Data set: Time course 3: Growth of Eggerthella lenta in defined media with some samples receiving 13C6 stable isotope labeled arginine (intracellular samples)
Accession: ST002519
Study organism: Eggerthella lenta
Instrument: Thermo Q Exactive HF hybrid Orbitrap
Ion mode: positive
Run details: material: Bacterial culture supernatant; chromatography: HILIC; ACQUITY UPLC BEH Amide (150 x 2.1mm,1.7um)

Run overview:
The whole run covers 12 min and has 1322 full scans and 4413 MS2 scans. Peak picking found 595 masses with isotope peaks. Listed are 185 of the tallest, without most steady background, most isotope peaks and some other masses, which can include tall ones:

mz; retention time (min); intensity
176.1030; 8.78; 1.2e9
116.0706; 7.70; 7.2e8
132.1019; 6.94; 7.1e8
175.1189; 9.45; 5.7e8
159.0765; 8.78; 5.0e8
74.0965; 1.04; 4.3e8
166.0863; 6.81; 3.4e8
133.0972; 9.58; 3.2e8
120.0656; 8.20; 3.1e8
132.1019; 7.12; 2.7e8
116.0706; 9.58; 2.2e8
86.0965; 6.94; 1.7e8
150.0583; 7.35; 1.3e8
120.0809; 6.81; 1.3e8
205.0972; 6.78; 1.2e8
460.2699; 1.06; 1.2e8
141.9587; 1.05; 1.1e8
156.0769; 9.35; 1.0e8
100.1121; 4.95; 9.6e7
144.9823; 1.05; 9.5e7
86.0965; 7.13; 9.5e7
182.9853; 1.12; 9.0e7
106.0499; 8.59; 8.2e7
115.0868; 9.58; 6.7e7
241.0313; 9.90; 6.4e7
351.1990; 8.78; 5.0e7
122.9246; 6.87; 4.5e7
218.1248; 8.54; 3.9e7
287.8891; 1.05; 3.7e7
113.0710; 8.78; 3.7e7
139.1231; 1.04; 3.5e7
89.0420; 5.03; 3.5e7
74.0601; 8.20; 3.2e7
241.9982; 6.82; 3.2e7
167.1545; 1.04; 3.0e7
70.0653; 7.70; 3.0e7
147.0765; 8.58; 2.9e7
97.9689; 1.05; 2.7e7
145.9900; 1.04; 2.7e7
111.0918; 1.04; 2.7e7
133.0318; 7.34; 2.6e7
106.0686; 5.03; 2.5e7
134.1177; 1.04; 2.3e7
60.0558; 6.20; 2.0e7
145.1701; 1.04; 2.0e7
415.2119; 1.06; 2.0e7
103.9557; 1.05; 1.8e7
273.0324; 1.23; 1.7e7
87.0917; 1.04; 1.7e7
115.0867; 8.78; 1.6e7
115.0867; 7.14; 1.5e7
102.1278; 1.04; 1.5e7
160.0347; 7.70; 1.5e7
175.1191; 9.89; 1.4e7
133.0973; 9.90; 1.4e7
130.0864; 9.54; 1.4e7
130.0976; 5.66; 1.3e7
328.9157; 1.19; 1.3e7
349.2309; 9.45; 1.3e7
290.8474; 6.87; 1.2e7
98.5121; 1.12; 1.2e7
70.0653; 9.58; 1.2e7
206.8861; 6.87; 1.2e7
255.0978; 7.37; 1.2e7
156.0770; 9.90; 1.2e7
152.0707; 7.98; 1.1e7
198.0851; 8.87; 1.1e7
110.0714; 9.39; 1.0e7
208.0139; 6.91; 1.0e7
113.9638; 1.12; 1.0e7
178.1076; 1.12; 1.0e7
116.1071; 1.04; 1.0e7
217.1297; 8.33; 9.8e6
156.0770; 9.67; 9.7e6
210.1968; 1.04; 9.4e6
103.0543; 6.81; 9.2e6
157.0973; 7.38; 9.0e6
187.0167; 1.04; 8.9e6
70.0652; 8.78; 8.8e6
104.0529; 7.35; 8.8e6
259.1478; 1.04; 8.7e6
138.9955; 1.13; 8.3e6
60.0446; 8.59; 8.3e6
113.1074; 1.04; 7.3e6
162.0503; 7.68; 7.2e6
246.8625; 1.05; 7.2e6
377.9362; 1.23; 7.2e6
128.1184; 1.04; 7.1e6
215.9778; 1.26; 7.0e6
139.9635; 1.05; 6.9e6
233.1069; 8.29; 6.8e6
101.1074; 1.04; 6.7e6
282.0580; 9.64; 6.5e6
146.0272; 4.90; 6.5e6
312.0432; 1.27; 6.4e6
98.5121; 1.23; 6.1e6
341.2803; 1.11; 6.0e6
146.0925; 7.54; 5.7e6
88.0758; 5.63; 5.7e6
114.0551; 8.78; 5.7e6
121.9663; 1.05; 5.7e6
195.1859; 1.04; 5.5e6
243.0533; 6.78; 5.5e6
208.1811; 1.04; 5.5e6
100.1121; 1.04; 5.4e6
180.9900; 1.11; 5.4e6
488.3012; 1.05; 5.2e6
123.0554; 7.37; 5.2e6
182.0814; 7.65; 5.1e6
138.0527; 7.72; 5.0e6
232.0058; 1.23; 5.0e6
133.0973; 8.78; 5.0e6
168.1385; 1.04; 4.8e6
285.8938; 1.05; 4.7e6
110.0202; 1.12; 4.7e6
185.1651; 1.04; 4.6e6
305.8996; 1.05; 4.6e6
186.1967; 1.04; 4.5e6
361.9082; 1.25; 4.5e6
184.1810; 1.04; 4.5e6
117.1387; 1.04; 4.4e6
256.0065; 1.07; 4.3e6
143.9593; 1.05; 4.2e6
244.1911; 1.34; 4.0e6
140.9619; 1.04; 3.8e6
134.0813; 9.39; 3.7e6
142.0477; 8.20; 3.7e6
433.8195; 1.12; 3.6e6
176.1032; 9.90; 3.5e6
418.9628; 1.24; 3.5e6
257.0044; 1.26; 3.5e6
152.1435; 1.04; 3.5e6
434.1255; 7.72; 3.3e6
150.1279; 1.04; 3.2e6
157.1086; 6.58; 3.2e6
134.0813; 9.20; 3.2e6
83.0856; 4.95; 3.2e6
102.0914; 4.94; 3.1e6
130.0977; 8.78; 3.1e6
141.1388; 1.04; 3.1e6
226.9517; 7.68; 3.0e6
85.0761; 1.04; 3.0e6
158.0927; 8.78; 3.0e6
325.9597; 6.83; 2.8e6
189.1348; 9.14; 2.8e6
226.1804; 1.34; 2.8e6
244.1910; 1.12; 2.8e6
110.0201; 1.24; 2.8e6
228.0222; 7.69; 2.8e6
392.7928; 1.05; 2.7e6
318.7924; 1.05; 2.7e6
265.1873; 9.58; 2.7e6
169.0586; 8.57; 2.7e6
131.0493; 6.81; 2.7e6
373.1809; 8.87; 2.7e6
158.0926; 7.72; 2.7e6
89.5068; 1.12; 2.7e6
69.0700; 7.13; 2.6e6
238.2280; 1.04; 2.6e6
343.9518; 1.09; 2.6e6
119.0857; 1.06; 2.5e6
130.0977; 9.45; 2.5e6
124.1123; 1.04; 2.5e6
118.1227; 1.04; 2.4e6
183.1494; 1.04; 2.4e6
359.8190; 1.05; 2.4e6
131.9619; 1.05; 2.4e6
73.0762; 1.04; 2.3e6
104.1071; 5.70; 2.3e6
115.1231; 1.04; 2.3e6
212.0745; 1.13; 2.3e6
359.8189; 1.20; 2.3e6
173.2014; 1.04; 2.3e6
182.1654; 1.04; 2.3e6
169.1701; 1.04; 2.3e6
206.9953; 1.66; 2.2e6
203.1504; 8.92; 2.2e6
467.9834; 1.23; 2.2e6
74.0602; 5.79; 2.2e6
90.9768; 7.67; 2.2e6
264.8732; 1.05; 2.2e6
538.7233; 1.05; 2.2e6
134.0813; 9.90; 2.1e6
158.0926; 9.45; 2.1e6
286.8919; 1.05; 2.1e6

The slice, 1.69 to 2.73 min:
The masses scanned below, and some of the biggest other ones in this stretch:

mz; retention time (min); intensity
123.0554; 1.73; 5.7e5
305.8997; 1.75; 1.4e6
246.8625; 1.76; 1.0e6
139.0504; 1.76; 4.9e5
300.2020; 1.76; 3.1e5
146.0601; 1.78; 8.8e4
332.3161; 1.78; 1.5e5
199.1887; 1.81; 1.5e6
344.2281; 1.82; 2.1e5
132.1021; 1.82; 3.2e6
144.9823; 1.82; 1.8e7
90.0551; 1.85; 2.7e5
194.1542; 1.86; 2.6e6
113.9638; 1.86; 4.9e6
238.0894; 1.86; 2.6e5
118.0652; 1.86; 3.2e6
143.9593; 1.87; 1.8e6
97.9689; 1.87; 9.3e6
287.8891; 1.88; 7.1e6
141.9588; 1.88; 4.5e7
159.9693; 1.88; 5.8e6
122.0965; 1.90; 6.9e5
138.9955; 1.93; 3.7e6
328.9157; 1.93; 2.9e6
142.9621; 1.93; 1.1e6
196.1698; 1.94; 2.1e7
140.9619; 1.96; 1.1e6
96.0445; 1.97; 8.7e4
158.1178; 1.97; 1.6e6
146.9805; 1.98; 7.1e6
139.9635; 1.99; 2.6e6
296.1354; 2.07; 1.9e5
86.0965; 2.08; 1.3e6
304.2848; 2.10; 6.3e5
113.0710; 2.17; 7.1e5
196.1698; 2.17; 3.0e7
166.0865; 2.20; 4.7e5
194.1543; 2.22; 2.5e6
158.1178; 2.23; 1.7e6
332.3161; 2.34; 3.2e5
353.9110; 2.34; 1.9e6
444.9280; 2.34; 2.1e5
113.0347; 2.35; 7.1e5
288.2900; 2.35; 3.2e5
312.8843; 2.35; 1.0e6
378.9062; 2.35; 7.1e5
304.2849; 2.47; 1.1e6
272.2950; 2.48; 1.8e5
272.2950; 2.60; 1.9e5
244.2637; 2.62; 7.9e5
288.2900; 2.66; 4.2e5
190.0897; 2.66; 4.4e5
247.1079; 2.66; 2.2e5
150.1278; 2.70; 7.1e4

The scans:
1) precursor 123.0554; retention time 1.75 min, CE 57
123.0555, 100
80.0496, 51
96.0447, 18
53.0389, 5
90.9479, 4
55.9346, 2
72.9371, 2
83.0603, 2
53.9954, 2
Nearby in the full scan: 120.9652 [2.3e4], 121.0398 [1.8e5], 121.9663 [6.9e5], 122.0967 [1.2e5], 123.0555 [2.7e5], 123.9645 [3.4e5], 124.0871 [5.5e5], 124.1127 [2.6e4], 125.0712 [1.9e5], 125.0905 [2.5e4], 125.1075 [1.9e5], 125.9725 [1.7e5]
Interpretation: Likely Nicotinamide, NC(=O)c1cccnc1 (C6H6N2O, [M+H]+). Class: Pyridines and derivatives.
Chance of each structure for C6H6N2O [M+H]+: Nicotinamide, NC(=O)c1cccnc1 0.87 | Isonicotinamide, NC(=O)c1ccncc1 0.06 | not listed 0.07
Fragment ions: m/z 123.0555 C6H7N2O+ (precursor) | m/z 96.0447 C5H6NO+ (HCN lost) | m/z 80.0496 C5H6N+ (HNCO lost) | m/z 53.0389 C4H5+ (C2H2N2O lost)

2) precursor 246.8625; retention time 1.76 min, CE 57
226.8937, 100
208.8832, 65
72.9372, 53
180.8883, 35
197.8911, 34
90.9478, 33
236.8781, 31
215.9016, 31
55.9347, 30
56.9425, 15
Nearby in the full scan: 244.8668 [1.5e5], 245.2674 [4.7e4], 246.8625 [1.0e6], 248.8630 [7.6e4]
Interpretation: Reads as inorganic or metal-containing ion.

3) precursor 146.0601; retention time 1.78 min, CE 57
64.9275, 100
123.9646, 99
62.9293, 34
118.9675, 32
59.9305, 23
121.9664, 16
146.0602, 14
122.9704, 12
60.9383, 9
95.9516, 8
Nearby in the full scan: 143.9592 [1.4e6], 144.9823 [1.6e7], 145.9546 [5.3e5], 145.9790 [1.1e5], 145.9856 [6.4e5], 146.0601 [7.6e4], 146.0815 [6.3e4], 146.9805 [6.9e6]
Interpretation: Reads as inorganic or metal-containing ion. The spectrum may be mixed.

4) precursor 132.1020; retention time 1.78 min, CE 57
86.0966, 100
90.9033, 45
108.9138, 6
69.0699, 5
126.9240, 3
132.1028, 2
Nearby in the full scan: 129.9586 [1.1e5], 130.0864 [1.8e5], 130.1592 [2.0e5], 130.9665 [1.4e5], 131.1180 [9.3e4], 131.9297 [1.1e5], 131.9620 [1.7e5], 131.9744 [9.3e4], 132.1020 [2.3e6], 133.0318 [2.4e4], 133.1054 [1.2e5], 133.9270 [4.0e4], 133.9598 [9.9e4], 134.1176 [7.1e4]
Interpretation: [M+H]+ of C6H13NO2; a weak lead is Leucine, CC(C)CC(N)C(=O)O or something close to it. Class: Carboxylic acids and derivatives.
Fragment ions: m/z 132.1028 C6H14NO2+ (precursor) | m/z 86.0966 C5H12N+ (CH2O2 lost) | m/z 69.0699 C5H9+ (CH5NO2 lost)

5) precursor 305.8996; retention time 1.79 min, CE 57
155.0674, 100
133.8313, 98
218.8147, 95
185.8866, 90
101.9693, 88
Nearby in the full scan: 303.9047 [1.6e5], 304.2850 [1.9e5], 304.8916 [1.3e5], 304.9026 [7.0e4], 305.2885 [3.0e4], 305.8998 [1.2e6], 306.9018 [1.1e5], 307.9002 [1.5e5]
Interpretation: Reads as inorganic or metal-containing ion.

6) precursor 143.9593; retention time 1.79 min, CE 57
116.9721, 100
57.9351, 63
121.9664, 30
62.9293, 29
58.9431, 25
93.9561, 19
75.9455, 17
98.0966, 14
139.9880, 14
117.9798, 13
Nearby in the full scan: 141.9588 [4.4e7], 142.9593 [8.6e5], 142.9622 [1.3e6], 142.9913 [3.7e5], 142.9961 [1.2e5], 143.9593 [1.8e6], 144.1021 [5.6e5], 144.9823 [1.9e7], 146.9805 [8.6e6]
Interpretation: Reads as inorganic or metal-containing ion.

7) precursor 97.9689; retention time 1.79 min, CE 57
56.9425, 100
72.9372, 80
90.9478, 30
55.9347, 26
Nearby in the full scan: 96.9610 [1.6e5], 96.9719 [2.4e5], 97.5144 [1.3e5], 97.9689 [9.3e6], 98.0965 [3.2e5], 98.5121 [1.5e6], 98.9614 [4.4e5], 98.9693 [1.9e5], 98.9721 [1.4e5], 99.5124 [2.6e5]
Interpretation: Reads as inorganic or metal-containing ion.

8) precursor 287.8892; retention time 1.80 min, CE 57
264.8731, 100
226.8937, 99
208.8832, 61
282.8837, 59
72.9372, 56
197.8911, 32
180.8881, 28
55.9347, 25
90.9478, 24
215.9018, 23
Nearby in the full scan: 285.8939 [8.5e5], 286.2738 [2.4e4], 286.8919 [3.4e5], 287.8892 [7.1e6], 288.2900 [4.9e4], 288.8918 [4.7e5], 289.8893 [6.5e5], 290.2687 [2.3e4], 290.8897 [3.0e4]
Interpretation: Reads as inorganic or metal-containing ion.

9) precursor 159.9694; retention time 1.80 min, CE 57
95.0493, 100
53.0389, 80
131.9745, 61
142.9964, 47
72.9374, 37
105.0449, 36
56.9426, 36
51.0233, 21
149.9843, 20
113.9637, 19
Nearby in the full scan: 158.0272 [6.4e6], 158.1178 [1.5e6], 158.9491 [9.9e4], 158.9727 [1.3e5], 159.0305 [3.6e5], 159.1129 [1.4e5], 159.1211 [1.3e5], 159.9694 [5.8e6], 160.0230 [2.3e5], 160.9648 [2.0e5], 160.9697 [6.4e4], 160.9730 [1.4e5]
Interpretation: Losses from the precursor: CO to 131.9745, CH2O2 to 113.9637.

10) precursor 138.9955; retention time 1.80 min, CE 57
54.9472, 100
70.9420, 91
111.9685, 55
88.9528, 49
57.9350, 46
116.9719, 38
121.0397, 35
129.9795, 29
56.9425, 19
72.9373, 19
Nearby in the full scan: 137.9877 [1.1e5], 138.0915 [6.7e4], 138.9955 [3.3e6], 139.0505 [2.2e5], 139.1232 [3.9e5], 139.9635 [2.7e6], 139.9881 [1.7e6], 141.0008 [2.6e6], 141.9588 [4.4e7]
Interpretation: Reads as inorganic or metal-containing ion.

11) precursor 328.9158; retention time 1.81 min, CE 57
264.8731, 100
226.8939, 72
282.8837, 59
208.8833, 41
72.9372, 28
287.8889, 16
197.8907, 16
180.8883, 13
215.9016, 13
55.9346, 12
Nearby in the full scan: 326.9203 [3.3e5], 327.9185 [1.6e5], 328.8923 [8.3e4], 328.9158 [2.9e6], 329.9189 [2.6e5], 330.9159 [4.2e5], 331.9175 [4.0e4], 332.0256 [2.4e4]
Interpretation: Reads as inorganic or metal-containing ion.

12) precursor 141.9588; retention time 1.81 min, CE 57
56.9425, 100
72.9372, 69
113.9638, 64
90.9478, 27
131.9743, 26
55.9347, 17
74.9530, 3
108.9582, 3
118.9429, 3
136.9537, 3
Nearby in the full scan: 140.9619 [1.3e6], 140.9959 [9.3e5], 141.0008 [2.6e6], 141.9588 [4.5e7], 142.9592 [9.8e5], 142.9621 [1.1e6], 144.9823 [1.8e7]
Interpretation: Reads as inorganic or metal-containing ion.

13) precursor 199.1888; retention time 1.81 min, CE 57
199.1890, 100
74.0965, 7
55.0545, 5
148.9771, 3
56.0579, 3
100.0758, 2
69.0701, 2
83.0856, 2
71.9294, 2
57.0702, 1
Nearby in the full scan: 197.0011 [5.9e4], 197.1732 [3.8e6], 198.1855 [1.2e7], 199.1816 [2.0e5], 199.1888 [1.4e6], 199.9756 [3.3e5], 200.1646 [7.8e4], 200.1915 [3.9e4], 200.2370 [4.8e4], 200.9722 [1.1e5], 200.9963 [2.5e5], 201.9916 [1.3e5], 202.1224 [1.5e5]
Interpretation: By mass alone: 74.0965 C4H12N+.

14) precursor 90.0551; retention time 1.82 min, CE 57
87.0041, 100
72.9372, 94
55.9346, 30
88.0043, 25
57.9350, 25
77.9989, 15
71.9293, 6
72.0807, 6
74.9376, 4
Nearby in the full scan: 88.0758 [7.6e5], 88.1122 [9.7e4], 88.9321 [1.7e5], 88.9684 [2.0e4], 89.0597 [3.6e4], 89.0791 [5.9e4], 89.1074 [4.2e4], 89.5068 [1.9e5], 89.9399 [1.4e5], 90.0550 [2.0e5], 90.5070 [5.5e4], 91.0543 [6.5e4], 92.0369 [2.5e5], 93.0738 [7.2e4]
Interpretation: Ion formula C3H8NO2+; adduct and structure open. Much of the strong signal is not assigned to this ion. The spectrum may be mixed.

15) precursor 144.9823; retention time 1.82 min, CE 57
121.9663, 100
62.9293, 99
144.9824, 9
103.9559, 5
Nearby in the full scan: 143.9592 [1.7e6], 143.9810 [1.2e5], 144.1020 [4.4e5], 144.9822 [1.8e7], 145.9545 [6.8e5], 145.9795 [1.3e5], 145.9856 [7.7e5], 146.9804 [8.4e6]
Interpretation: Reads as inorganic or metal-containing ion.

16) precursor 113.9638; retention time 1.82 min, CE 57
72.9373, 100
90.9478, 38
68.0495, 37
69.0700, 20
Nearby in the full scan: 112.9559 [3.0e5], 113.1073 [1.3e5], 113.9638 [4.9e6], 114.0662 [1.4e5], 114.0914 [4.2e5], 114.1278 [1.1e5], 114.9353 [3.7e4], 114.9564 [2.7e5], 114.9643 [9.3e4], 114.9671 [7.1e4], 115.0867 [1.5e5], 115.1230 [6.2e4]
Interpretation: Reads as inorganic or metal-containing ion.

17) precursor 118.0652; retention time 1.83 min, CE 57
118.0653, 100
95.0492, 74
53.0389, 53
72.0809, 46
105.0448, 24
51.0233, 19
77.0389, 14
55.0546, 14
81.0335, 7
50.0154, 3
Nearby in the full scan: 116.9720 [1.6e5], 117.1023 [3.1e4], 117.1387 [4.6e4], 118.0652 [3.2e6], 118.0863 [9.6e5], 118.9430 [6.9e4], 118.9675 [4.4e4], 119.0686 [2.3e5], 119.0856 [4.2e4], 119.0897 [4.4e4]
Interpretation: Ion formula C8H8N+; adduct and structure open.

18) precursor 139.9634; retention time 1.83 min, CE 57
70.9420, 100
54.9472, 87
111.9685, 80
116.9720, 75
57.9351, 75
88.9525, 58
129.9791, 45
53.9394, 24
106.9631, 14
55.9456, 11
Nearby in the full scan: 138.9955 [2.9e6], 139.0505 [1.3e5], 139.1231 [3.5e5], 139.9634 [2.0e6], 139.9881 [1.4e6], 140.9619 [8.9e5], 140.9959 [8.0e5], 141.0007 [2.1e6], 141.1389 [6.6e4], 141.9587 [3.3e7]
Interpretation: Reads as inorganic or metal-containing ion.

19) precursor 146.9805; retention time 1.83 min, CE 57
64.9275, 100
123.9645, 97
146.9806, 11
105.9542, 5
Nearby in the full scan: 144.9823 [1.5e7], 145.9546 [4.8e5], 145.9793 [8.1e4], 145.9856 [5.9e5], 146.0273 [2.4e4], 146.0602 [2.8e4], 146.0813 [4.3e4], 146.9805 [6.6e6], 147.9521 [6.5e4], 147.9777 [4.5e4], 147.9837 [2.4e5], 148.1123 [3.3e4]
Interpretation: Reads as inorganic or metal-containing ion.

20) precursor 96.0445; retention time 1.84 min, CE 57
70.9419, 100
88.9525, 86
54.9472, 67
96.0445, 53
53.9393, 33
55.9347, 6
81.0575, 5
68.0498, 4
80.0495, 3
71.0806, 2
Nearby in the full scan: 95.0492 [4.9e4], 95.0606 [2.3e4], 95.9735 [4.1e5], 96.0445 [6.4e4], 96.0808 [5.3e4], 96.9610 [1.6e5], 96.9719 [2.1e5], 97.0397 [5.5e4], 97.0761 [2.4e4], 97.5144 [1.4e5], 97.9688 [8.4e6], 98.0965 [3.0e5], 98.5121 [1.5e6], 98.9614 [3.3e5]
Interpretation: Best ion formula, uncertain: C5H6NO+. Possibly formed in the source. Much of the strong signal is not assigned to this ion. The spectrum may be mixed.

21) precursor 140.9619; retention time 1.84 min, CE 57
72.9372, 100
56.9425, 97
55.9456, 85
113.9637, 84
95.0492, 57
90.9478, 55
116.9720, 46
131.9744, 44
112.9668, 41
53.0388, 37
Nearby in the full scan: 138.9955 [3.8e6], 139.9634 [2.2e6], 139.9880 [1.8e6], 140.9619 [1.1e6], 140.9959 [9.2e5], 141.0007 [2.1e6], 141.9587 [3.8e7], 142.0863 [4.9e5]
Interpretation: Reads as inorganic or metal-containing ion. The spectrum may be mixed.

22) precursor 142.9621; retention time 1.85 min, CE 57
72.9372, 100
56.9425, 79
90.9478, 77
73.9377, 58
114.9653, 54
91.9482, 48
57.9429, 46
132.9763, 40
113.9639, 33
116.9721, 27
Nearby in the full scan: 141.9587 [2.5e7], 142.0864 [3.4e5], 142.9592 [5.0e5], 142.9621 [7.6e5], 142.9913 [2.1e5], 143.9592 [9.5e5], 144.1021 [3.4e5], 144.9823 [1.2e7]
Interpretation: Reads as inorganic or metal-containing ion. The spectrum may be mixed.

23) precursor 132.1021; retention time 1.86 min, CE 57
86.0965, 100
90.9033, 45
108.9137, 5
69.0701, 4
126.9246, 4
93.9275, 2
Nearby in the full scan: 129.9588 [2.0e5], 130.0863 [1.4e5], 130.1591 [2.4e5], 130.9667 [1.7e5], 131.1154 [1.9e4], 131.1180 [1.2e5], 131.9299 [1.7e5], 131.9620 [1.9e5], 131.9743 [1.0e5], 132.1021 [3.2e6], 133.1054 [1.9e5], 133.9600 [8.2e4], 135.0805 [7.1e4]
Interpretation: [M+H]+ of C6H13NO2; a weak lead is Leucine, CC(C)CC(N)C(=O)O or something close to it. Class: Carboxylic acids and derivatives.
Fragment ions: m/z 86.0965 C5H12N+ (CH2O2 lost) | m/z 69.0701 C5H9+ (CH5NO2 lost)

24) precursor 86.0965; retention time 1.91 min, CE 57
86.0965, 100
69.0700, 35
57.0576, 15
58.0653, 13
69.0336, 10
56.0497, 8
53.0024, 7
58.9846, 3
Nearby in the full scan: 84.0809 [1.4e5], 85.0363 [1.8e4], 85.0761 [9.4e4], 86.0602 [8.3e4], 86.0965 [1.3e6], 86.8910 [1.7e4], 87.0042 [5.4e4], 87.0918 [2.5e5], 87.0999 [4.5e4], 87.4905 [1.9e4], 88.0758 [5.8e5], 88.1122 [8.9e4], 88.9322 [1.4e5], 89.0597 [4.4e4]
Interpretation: Ion formula C5H12N+; adduct and structure open.
Fragment ions: m/z 86.0965 C5H12N+ (precursor) | m/z 69.0700 C5H9+ (NH3 lost) | m/z 58.0653 C3H8N+ (C2H4 lost) | m/z 56.0497 C3H6N+ (C2H6 lost)

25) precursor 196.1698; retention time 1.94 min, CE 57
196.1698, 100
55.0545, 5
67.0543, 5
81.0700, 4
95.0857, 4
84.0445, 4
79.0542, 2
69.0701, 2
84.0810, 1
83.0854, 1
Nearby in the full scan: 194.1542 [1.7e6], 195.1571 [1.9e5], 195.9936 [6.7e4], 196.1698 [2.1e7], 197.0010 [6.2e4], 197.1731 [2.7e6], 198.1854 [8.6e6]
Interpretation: C12H22NO+; most likely C12H21NO as [M+H]+. No structure assigned.
Chance of each structure for C12H21NO [M+H]+: 5-[(E)-oct-1-enyl]pyrrolidin-2-one, CCCCCCC=CC1CCC(=O)N1 0.16 | not listed 0.84
Fragment ions: m/z 196.1698 C12H22NO+ (precursor) | m/z 95.0857 C7H11+ | m/z 84.0810 C5H10N+ | m/z 84.0445 C4H6NO+ | m/z 83.0854 C6H11+ | m/z 81.0700 C6H9+ | m/z 79.0542 C6H7+ | m/z 69.0701 C5H9+ | m/z 67.0543 C5H7+ | m/z 55.0545 C4H7+

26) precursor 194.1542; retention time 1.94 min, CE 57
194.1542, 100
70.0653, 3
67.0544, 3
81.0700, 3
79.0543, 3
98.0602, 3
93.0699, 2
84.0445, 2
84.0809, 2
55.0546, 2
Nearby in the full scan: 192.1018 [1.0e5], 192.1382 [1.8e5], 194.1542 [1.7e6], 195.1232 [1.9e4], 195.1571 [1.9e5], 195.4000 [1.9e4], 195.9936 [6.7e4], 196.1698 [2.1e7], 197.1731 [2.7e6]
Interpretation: C12H20NO+; most likely C12H19NO as [M+H]+. No structure assigned.
Chance of each structure for C12H19NO [M+H]+: 1-azatricyclo[7.3.1.05,13]tridecan-2-one, O=C1CCC2CCCC3CCCN1C32 0.15 | 4-methyl-9-azatricyclo[7.3.0.03,5]dodecan-8-one, CC1C2CCC(=O)N3CCCC3CC12 0.06 | C=CCC1CCCC(=O)N2CCCC12 0.05 | not listed 0.74
Fragment ions: m/z 194.1542 C12H20NO+ (precursor) | m/z 98.0602 C5H8NO+ (C7H12 lost) | m/z 93.0699 C7H9+ | m/z 84.0809 C5H10N+ | m/z 84.0445 C4H6NO+ | m/z 81.0700 C6H9+ | m/z 79.0543 C6H7+ | m/z 70.0653 C4H8N+ | m/z 67.0544 C5H7+ | m/z 55.0546 C4H7+

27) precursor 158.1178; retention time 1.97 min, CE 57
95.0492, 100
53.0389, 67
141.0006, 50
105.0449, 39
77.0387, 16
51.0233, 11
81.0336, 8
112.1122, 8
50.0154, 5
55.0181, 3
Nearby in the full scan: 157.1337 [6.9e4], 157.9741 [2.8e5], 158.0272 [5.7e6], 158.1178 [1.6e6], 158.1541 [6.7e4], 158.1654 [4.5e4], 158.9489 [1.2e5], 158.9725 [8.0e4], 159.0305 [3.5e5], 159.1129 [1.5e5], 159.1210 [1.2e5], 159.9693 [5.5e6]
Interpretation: Ion formula C8H16NO2+; adduct and structure open.
Fragment ions: m/z 112.1122 C7H14N+ (CH2O2 lost) | m/z 95.0492 C6H7O+ | m/z 81.0336 C5H5O+ | m/z 77.0387 C6H5+ | m/z 53.0389 C4H5+ | m/z 51.0233 C4H3+

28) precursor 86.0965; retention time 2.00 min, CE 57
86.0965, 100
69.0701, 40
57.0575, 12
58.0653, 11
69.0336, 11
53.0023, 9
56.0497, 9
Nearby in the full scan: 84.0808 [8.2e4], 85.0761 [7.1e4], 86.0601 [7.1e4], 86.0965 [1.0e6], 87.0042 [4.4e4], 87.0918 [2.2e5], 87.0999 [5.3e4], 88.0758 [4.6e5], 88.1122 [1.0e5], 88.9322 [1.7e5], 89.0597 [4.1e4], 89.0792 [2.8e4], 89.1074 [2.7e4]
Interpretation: Ion formula C5H12N+; adduct and structure open.
Fragment ions: m/z 86.0965 C5H12N+ (precursor) | m/z 69.0701 C5H9+ (NH3 lost) | m/z 58.0653 C3H8N+ (C2H4 lost) | m/z 56.0497 C3H6N+ (C2H6 lost)

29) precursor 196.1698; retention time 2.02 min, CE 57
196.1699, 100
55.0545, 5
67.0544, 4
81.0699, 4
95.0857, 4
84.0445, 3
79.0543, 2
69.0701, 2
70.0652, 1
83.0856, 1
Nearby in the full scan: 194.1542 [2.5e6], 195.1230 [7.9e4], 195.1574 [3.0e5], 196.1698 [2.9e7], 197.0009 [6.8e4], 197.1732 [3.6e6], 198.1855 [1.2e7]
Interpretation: Ion formula C12H22NO+; adduct and structure open.
Fragment ions: m/z 196.1699 C12H22NO+ (precursor) | m/z 95.0857 C7H11+ | m/z 84.0445 C4H6NO+ | m/z 83.0856 C6H11+ | m/z 81.0699 C6H9+ | m/z 79.0543 C6H7+ | m/z 70.0652 C4H8N+ | m/z 69.0701 C5H9+ | m/z 67.0544 C5H7+ | m/z 55.0545 C4H7+

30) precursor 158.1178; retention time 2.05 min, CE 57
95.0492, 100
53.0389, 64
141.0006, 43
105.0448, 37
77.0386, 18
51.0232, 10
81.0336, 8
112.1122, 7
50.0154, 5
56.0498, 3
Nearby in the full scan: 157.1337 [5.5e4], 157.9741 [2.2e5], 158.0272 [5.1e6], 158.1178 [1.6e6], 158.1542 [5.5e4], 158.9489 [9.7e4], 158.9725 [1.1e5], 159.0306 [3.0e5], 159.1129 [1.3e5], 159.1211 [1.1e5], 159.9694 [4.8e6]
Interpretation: Ion formula C8H16NO2+; adduct and structure open.
Fragment ions: m/z 112.1122 C7H14N+ (CH2O2 lost) | m/z 95.0492 C6H7O+ | m/z 81.0336 C5H5O+ | m/z 77.0386 C6H5+ | m/z 53.0389 C4H5+ | m/z 51.0232 C4H3+

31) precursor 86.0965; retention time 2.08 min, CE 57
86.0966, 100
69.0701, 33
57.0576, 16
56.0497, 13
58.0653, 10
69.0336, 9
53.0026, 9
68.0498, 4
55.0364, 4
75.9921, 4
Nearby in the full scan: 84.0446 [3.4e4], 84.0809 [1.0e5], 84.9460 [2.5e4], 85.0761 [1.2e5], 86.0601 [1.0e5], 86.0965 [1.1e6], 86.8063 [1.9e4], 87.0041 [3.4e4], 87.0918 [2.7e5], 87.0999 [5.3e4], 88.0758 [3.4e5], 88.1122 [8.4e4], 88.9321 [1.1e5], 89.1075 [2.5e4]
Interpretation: Ion formula C5H12N+; adduct and structure open.
Fragment ions: m/z 86.0966 C5H12N+ (precursor) | m/z 69.0701 C5H9+ (NH3 lost) | m/z 58.0653 C3H8N+ (C2H4 lost) | m/z 56.0497 C3H6N+ (C2H6 lost)

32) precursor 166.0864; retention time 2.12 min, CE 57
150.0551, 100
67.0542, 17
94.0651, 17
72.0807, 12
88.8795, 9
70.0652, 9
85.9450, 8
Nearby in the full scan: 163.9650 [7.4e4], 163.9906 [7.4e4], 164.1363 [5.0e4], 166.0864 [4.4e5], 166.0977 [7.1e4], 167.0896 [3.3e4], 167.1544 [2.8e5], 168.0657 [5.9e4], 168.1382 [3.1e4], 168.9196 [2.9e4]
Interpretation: Ion formula C9H12NO2+; adduct and structure open.
Chance of each structure for C9H11NO2 [M+H]+: 4-(Dimethylamino)benzoic acid, CN(C)c1ccc(C(=O)O)cc1 0.14 | not listed 0.86
Fragment ions: m/z 150.0551 C8H8NO2+ (CH4 lost) | m/z 94.0651 C6H8N+ (C3H4O2 lost) | m/z 70.0652 C4H8N+ (C5H4O2 lost) | m/z 67.0542 C5H7+ (C4H5NO2 lost)

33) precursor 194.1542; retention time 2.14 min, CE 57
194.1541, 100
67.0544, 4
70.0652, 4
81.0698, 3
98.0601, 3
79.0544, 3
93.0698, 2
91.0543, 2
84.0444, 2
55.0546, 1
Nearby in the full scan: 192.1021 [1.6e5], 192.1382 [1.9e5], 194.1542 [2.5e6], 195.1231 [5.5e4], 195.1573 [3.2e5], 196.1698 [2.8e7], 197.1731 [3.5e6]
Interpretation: C12H20NO+; most likely C12H19NO as [M+H]+. No structure assigned.
Chance of each structure for C12H19NO [M+H]+: 1-azatricyclo[7.3.1.05,13]tridecan-2-one, O=C1CCC2CCCC3CCCN1C32 0.15 | 4-methyl-9-azatricyclo[7.3.0.03,5]dodecan-8-one, CC1C2CCC(=O)N3CCCC3CC12 0.06 | C=CCC1CCCC(=O)N2CCCC12 0.05 | not listed 0.74
Fragment ions: m/z 194.1541 C12H20NO+ (precursor) | m/z 98.0601 C5H8NO+ (C7H12 lost) | m/z 93.0698 C7H9+ | m/z 91.0543 C7H7+ | m/z 84.0444 C4H6NO+ | m/z 81.0698 C6H9+ | m/z 79.0544 C6H7+ | m/z 70.0652 C4H8N+ | m/z 67.0544 C5H7+ | m/z 55.0546 C4H7+

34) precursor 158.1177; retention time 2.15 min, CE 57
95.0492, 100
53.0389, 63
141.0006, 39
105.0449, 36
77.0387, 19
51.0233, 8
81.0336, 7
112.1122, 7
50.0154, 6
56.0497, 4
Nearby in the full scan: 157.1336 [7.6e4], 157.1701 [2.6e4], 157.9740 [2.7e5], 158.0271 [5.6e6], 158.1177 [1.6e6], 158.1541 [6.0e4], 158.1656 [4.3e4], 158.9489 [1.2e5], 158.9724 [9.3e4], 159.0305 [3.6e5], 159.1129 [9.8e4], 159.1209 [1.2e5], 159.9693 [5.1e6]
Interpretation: Ion formula C8H16NO2+; adduct and structure open.
Fragment ions: m/z 112.1122 C7H14N+ (CH2O2 lost) | m/z 95.0492 C6H7O+ | m/z 81.0336 C5H5O+ | m/z 77.0387 C6H5+ | m/z 56.0497 C3H6N+ | m/z 53.0389 C4H5+ | m/z 51.0233 C4H3+

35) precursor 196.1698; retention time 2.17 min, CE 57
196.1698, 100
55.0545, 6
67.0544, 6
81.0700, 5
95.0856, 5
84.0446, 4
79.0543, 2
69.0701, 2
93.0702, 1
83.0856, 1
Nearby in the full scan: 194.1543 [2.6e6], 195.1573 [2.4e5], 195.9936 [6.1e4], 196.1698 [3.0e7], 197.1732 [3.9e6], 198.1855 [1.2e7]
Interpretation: C12H22NO+; most likely C12H21NO as [M+H]+. No structure assigned.
Chance of each structure for C12H21NO [M+H]+: 5-[(E)-oct-1-enyl]pyrrolidin-2-one, CCCCCCC=CC1CCC(=O)N1 0.16 | not listed 0.84
Fragment ions: m/z 196.1698 C12H22NO+ (precursor) | m/z 95.0856 C7H11+ | m/z 93.0702 C7H9+ | m/z 84.0446 C4H6NO+ | m/z 83.0856 C6H11+ | m/z 81.0700 C6H9+ | m/z 79.0543 C6H7+ | m/z 69.0701 C5H9+ | m/z 67.0544 C5H7+ | m/z 55.0545 C4H7+

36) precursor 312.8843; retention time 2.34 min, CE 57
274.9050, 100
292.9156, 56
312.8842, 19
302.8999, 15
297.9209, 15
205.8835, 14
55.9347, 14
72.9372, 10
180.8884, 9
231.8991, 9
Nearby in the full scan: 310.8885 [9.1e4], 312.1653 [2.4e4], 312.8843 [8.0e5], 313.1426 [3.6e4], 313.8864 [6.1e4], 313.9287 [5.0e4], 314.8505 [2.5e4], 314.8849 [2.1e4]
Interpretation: Reads as inorganic or metal-containing ion.

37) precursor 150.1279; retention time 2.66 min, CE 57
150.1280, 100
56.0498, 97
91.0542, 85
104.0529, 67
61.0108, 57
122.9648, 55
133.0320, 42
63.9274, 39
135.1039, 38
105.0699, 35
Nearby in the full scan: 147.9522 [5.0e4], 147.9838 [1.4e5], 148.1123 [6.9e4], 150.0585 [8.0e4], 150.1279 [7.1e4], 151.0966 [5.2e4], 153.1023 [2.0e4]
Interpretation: Ion formula C10H16N+; adduct and structure open. The spectrum may be mixed.

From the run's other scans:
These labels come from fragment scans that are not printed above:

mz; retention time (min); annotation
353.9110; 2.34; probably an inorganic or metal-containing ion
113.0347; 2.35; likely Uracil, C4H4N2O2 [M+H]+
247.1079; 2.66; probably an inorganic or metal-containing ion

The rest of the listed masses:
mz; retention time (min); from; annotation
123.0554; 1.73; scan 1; likely Nicotinamide, C6H6N2O [M+H]+
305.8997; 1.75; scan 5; probably an inorganic or metal-containing ion
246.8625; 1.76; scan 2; probably an inorganic or metal-containing ion
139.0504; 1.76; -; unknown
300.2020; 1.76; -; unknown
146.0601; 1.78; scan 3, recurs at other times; probably an inorganic or metal-containing ion (perhaps background, or a peak's tail)
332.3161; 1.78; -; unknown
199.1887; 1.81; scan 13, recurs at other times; unknown (perhaps background, or a peak's tail)
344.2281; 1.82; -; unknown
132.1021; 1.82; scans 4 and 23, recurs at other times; tentatively Leucine or an isomer, C6H13NO2 [M+H]+ (perhaps background, or a peak's tail)
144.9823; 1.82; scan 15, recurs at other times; probably an inorganic or metal-containing ion (perhaps background, or a peak's tail)
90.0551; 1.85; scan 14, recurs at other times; probably C3H8NO2+ (the spectrum may be mixed) (perhaps background, or a peak's tail)
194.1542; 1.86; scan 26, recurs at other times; probably C12H19NO [M+H]+ (perhaps background, or a peak's tail)
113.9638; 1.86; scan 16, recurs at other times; probably an inorganic or metal-containing ion (perhaps background, or a peak's tail)
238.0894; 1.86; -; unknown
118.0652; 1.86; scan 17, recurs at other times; probably C8H8N+ (perhaps background, or a peak's tail)
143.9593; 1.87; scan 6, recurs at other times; probably an inorganic or metal-containing ion (perhaps background, or a peak's tail)
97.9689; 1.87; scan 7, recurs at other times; probably an inorganic or metal-containing ion (perhaps background, or a peak's tail)
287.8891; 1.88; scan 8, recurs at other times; probably an inorganic or metal-containing ion (perhaps background, or a peak's tail)
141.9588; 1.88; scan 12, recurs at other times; probably an inorganic or metal-containing ion (perhaps background, or a peak's tail)
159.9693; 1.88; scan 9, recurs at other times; unknown (perhaps background, or a peak's tail)
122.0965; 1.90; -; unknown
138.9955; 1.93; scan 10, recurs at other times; probably an inorganic or metal-containing ion (perhaps background, or a peak's tail)
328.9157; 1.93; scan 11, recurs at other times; probably an inorganic or metal-containing ion (perhaps background, or a peak's tail)
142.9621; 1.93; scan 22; probably an inorganic or metal-containing ion
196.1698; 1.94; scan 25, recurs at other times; probably C12H21NO [M+H]+ (perhaps background, or a peak's tail)
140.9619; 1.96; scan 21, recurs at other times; probably an inorganic or metal-containing ion (perhaps background, or a peak's tail)
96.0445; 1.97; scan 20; tentatively C5H6NO+ (the spectrum may be mixed)
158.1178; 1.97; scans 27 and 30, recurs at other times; C8H16NO2+ (perhaps background, or a peak's tail)
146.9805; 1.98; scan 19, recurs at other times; probably an inorganic or metal-containing ion (perhaps background, or a peak's tail)
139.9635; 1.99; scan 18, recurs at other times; probably an inorganic or metal-containing ion (perhaps background, or a peak's tail)
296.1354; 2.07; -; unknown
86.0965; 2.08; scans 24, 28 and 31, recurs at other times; C5H12N+ (perhaps background, or a peak's tail)
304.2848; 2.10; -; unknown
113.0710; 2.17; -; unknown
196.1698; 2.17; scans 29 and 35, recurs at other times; probably C12H21NO [M+H]+ (perhaps background, or a peak's tail)
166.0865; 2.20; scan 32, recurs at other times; C9H12NO2+ (perhaps background, or a peak's tail)
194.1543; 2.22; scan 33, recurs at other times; probably C12H19NO [M+H]+ (perhaps background, or a peak's tail)
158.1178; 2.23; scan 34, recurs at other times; C8H16NO2+ (perhaps background, or a peak's tail)
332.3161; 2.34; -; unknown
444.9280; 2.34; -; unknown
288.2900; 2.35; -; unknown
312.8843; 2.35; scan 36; probably an inorganic or metal-containing ion
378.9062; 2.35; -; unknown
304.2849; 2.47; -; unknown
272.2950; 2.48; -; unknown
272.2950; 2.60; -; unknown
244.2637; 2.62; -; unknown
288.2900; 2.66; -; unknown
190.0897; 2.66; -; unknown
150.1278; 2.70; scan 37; probably C10H16N+ (the spectrum may be mixed)